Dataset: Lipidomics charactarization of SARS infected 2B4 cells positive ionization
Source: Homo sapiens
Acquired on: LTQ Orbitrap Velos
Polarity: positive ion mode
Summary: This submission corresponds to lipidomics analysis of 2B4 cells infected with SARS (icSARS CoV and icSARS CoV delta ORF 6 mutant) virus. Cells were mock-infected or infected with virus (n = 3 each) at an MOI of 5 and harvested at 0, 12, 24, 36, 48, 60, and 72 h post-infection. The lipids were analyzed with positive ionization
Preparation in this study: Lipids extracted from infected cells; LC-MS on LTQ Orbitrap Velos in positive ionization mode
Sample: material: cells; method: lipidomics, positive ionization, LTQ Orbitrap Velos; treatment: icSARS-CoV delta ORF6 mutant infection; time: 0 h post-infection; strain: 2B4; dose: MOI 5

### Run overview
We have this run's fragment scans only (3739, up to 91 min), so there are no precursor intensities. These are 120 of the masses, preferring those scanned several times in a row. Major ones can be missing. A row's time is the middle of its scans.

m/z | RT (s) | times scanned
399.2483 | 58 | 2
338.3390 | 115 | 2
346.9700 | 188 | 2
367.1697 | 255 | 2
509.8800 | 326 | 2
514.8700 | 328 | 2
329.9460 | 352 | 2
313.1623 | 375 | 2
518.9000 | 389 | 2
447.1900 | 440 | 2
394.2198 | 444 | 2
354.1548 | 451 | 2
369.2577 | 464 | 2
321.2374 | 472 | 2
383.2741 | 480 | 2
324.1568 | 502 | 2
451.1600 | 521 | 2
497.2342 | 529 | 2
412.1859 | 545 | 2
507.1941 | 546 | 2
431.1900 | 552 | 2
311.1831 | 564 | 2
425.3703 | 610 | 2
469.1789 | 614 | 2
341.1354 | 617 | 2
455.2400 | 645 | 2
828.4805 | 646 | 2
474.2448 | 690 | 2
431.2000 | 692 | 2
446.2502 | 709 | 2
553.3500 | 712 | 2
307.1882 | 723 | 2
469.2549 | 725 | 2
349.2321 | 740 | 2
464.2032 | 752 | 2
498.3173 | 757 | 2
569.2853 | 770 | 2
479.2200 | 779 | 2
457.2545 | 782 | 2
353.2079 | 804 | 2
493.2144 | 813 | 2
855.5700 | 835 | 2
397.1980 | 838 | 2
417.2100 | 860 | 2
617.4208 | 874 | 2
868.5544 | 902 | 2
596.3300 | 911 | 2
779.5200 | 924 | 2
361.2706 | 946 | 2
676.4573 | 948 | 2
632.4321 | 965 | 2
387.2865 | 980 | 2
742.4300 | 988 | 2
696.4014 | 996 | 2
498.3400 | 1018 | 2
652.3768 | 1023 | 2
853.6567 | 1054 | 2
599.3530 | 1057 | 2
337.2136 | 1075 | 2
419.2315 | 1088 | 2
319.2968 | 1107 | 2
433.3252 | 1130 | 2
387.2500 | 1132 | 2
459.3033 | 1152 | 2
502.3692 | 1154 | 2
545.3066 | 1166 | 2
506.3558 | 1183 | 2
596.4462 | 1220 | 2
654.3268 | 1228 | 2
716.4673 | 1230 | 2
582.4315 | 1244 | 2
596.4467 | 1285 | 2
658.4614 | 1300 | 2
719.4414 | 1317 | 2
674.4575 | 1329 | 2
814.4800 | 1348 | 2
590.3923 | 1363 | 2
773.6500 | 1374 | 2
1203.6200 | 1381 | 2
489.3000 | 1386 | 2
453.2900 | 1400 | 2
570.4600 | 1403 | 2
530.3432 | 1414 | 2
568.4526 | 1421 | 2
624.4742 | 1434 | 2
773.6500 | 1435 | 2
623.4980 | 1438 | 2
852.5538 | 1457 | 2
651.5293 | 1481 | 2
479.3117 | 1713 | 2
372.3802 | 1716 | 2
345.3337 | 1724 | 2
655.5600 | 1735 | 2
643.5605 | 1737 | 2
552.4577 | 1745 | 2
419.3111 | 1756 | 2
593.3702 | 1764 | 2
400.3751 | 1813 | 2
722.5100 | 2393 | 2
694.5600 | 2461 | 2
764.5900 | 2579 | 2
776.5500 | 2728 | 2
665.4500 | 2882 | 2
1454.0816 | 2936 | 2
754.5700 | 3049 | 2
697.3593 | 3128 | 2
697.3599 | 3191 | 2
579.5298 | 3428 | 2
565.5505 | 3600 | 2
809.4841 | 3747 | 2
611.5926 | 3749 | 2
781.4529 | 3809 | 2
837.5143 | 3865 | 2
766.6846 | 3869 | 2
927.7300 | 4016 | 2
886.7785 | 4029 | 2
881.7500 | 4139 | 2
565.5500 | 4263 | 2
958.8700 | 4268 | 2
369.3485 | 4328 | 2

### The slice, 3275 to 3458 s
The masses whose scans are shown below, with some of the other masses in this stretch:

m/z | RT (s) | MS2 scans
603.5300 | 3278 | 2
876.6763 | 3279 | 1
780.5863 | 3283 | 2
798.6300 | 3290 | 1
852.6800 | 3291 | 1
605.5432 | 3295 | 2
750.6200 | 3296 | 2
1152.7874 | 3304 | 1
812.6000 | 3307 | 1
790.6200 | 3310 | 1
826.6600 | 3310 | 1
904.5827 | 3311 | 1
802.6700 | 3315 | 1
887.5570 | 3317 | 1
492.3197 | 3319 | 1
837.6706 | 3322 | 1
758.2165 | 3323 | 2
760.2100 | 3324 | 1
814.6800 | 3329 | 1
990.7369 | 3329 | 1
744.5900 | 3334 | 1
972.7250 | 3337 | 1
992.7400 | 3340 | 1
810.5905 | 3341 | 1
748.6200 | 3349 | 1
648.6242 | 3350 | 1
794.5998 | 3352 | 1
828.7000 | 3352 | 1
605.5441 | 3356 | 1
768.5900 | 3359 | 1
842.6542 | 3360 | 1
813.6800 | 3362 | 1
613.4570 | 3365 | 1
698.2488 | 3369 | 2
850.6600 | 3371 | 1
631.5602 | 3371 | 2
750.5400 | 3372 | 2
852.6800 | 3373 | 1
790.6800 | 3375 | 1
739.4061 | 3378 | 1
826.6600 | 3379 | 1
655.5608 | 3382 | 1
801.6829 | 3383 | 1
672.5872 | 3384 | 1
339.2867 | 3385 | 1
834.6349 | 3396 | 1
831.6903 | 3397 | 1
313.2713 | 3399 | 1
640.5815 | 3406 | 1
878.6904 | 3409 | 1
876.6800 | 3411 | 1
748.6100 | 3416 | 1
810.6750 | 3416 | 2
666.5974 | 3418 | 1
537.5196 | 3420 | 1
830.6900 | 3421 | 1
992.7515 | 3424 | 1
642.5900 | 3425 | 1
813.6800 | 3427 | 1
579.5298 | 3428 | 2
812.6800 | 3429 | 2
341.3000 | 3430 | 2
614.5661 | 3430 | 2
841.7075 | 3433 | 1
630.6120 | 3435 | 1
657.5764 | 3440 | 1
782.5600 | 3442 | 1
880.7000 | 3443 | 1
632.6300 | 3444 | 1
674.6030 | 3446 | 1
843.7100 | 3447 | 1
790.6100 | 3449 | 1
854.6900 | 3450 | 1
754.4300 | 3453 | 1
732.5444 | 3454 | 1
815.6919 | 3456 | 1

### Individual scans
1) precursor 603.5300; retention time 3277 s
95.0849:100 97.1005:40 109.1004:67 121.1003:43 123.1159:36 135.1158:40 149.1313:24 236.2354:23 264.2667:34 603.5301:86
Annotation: Fragments: 121.1003 C9H13+, 109.1004 C8H13+, 95.0849 C7H11+. Likely formula C39H72O5 ([M+H-H2O]+, ion C39H71O4+).

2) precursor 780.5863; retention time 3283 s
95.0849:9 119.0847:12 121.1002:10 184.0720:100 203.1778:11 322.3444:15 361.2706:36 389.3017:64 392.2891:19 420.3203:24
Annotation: Ion formula C45H83NO7P+; adduct and structure open. Class: Glycerophospholipids.

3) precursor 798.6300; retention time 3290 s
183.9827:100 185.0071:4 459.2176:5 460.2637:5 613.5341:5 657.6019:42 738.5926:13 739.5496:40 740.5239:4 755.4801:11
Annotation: Best ion formula, uncertain: C46H89NO7P+. A better scan would help confirm this. Some main peaks are unassigned, so the spectrum may be mixed.

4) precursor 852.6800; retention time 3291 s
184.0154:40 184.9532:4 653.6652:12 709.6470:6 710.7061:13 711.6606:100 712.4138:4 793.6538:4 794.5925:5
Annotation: Mass differences fit C2H8NO4P to 711.6606. Likely formula C50H94NO7P ([M+H]+, ion C50H95NO7P+). A better scan would help confirm this.

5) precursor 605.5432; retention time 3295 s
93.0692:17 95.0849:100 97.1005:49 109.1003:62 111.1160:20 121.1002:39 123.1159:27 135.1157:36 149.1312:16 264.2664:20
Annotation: Fragment formulas: 121.1002 C9H13+, 109.1003 C8H13+, 97.1005 C7H13+, 95.0849 C7H11+. Likely formula C39H74O5 ([M+H-H2O]+, ion C39H73O4+).

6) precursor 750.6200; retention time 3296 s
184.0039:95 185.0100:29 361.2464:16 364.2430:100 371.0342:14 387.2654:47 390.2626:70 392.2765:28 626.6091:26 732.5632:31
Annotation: Best ion formula, uncertain: C45H84NO7+. A better scan would help confirm this.

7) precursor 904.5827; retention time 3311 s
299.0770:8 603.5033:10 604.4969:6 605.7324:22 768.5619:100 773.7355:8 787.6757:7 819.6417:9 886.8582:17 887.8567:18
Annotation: Best ion formula, uncertain: C47H87NO13P+.

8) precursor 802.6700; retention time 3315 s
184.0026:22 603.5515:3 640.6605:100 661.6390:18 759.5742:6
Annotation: Best ion formula, uncertain: C46H92NO9+. A better scan would help confirm this.

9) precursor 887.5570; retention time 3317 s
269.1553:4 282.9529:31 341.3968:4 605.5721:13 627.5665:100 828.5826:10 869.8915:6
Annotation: Likely formula C45H85O13P ([M+Na]+, ion C45H85NaO13P+). Class: Glycerophospholipids. A better scan would help confirm this.

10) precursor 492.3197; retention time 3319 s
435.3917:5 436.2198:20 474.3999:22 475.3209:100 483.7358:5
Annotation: Best ion formula, uncertain: C28H47NO4P+. Another ion of the same compound would help confirm this.

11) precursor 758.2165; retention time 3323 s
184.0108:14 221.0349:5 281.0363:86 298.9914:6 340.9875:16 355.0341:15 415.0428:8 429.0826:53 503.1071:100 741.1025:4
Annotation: Reads as siloxane background ion. A better scan would help confirm this.

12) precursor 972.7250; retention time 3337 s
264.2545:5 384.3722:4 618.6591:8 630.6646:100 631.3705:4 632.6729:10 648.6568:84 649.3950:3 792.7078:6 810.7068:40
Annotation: Best ion formula, uncertain: C54H102NO13+. A better scan would help confirm this.

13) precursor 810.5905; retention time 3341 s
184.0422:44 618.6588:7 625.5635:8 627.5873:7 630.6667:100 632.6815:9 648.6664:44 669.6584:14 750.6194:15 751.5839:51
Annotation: Best ion formula, uncertain: C46H85NO8P+. A better scan would help confirm this. Some main peaks are unassigned, so the spectrum may be mixed.

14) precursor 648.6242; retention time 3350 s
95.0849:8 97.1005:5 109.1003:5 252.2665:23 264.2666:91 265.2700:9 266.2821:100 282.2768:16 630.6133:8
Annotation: Peaks explained: 266.2821 C18H36N+, 264.2666 C18H34N+. Lipid: Cer 18:1;O2/24:1 (C42H81NO3, [M+H]+).

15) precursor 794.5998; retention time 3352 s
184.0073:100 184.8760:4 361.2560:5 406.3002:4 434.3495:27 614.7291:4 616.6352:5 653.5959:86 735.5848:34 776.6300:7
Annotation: Best ion formula, uncertain: C46H85NO7P+. A better scan would help confirm this.

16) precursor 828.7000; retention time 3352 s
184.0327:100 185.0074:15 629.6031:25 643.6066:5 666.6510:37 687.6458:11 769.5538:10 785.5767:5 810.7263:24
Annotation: Mass differences fit C6H10O5 to 666.6510. Assigned product ions: 687.6458 C42H87O6+, 666.6510 C46H84NO+, 629.6031 C39H81O5+, 185.0074 C7H5O6+. Best ion formula, uncertain: C52H94NO6+. Some main peaks are unassigned, so the spectrum may be mixed.

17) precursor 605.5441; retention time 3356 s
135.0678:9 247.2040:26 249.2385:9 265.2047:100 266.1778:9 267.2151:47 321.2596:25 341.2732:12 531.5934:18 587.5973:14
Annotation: Best ion formula, uncertain: C39H73O4+. A better scan would help confirm this.

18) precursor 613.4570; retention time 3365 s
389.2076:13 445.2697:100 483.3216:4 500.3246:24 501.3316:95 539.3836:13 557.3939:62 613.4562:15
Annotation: Mass differences fit C4H8 to 557.3939. Ranked ion formulas (unconfirmed): C42H61O3+ 0.77. If right, neutral C42H60O3, [M+H]+. Under C42H61O3+: assigned ions: 501.3316 C34H45O3+, 445.2697 C30H37O3+. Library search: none.

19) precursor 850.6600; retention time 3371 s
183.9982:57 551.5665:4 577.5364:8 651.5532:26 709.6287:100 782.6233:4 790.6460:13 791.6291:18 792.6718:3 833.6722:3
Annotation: Best ion formula, uncertain: C50H93NO7P+. A better scan would help confirm this.

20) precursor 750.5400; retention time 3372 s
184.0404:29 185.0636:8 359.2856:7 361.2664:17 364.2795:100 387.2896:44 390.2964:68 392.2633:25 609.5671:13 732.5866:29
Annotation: Best ion formula, uncertain: C43H77NO7P+. A better scan would help confirm this.

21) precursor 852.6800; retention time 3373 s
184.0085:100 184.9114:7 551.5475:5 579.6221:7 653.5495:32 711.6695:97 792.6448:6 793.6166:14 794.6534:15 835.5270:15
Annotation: Best ion formula, uncertain: C50H95NO7P+. A better scan would help confirm this.

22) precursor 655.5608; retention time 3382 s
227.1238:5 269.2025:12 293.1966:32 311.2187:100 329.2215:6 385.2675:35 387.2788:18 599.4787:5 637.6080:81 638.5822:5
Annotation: Ion formula C43H75O4+; adduct and structure open. A better scan would help confirm this. Some main peaks are unassigned, so the spectrum may be mixed.

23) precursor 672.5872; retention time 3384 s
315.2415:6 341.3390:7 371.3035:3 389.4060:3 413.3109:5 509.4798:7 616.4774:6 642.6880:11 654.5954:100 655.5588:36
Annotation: Fragment formulas: 655.5588 C43H75O4+, 341.3390 C22H45O2+. Best ion formula, uncertain: C43H78NO4+.

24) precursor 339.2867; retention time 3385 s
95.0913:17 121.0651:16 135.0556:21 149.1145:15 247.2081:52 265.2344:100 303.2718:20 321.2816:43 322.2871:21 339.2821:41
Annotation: Ion formula C21H39O3+; adduct and structure open. A better scan would help confirm this. Some main peaks are unassigned, so the spectrum may be mixed.

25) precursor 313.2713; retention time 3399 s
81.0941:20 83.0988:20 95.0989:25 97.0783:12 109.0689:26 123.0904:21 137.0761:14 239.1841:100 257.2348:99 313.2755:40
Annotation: Best ion formula, uncertain: C19H37O3+. A better scan would help confirm this. Some main peaks are unassigned, so the spectrum may be mixed.

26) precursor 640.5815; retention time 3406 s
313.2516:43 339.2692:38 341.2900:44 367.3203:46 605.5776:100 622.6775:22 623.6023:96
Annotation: Reads as inorganic or metal-containing ion.

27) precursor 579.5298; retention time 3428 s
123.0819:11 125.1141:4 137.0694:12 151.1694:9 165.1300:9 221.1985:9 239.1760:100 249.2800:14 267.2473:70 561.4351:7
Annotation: Ion formula C37H71O4+; adduct and structure open. A better scan would help confirm this.

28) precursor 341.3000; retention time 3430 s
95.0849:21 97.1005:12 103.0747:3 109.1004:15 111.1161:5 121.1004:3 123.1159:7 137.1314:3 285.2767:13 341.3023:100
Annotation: Assigned ions: 285.2767 C18H37O2+, 123.1159 C9H15+, 111.1161 C8H15+, 109.1004 C8H13+, 97.1005 C7H13+, 95.0849 C7H11+. Likely formula C21H40O3 ([M+H]+, ion C21H41O3+).

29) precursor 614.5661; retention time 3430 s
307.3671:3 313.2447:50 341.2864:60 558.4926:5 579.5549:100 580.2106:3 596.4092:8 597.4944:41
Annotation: Tentatively the lipid Cer 37:0;O4 (C37H75NO5, [M+H]+).

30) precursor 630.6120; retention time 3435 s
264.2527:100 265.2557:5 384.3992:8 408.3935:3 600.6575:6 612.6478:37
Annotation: Best ion formula, uncertain: C42H80NO2+. A better scan would help confirm this. Some main peaks are unassigned, so the spectrum may be mixed.

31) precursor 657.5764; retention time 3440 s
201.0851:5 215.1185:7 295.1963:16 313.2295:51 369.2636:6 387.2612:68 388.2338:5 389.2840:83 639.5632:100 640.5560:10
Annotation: Best ion formula, uncertain: C43H77O4+. Some main peaks are unassigned, so the spectrum may be mixed.

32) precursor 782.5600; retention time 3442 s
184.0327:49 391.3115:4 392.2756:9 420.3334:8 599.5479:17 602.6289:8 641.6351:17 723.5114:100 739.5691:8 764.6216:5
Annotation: Tentatively the lipid PC 34:1 (C42H82NO8P, [M+Na]+). A better scan would help confirm this.

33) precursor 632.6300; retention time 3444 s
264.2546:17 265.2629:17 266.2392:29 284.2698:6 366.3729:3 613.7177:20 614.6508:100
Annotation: Reads as inorganic or metal-containing ion.

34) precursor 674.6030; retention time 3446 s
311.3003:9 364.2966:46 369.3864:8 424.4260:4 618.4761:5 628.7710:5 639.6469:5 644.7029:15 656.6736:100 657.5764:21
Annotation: Mass differences fit NH3 to 657.5764. Fragments: 657.5764 C43H77O4+, 364.2966 C26H38N+. Best ion formula, uncertain: C43H80NO4+.

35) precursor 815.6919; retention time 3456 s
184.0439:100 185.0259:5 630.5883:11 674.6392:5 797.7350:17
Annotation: Best ion formula, uncertain: C47H96N2O6P+. A better scan would help confirm this.

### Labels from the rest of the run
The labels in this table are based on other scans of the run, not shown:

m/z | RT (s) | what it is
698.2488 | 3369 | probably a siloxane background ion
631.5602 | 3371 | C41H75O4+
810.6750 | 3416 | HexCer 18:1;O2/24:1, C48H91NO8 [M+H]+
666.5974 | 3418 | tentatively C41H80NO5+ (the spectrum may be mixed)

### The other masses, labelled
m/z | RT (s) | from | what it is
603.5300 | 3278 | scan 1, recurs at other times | probably C39H72O5 [M+H-H2O]+ (perhaps background, or a peak's tail)
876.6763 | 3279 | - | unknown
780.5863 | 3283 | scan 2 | C45H83NO7P+
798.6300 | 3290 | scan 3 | tentatively C46H89NO7P+ (the spectrum may be mixed)
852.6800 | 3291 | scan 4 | probably C50H94NO7P [M+H]+
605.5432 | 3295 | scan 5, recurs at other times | probably C39H74O5 [M+H-H2O]+ (perhaps background, or a peak's tail)
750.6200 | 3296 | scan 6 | tentatively C45H84NO7+
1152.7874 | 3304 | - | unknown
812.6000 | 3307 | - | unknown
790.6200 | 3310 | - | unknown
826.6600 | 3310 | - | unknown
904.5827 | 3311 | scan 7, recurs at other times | tentatively C47H87NO13P+ (perhaps background, or a peak's tail)
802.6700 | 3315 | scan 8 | tentatively C46H92NO9+
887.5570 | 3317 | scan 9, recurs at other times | probably C45H85O13P [M+Na]+ (perhaps background, or a peak's tail)
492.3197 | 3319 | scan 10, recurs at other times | tentatively C28H47NO4P+ (perhaps background, or a peak's tail)
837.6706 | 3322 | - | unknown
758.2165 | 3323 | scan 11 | probably a siloxane background ion
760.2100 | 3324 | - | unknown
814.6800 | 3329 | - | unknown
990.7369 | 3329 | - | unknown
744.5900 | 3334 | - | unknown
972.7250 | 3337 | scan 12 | tentatively C54H102NO13+
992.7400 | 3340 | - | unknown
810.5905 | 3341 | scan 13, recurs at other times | tentatively C46H85NO8P+ (the spectrum may be mixed) (perhaps background, or a peak's tail)
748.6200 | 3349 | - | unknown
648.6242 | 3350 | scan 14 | Cer 18:1;O2/24:1, C42H81NO3 [M+H]+
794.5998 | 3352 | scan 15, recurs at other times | tentatively C46H85NO7P+ (perhaps background, or a peak's tail)
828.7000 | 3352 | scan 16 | tentatively C52H94NO6+ (the spectrum may be mixed)
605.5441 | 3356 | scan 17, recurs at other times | tentatively C39H73O4+ (perhaps background, or a peak's tail)
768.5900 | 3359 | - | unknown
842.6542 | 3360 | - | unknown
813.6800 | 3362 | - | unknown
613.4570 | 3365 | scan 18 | unknown
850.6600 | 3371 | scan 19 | tentatively C50H93NO7P+
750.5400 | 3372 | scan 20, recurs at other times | tentatively C43H77NO7P+ (perhaps background, or a peak's tail)
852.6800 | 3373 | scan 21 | tentatively C50H95NO7P+
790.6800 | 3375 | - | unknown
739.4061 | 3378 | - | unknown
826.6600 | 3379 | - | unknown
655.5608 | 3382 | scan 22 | probably C43H75O4+ (the spectrum may be mixed)
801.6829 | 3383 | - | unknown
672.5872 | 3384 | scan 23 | tentatively C43H78NO4+
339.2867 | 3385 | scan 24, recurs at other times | probably C21H39O3+ (the spectrum may be mixed) (perhaps background, or a peak's tail)
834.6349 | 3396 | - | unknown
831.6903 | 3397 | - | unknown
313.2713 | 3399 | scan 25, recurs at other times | tentatively C19H37O3+ (the spectrum may be mixed) (perhaps background, or a peak's tail)
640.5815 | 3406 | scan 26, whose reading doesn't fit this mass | unknown
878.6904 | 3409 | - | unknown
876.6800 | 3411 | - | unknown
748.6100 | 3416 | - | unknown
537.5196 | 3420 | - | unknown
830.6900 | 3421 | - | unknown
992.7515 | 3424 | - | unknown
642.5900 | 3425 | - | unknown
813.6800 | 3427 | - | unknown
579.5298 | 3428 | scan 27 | probably C37H71O4+
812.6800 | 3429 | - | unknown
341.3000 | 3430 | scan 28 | probably C21H40O3 [M+H]+
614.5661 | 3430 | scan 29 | tentatively Cer 37:0;O4, C37H75NO5 [M+H]+
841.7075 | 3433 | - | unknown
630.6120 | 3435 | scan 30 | tentatively C42H80NO2+ (the spectrum may be mixed)
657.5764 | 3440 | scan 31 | tentatively C43H77O4+ (the spectrum may be mixed)
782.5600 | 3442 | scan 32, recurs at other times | tentatively PC 34:1, C42H82NO8P [M+Na]+ (perhaps background, or a peak's tail)
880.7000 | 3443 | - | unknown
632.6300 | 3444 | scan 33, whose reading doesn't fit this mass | unknown
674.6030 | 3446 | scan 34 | tentatively C43H80NO4+
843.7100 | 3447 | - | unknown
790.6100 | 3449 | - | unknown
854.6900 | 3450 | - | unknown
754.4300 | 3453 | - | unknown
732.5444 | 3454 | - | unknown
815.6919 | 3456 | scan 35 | tentatively C47H96N2O6P+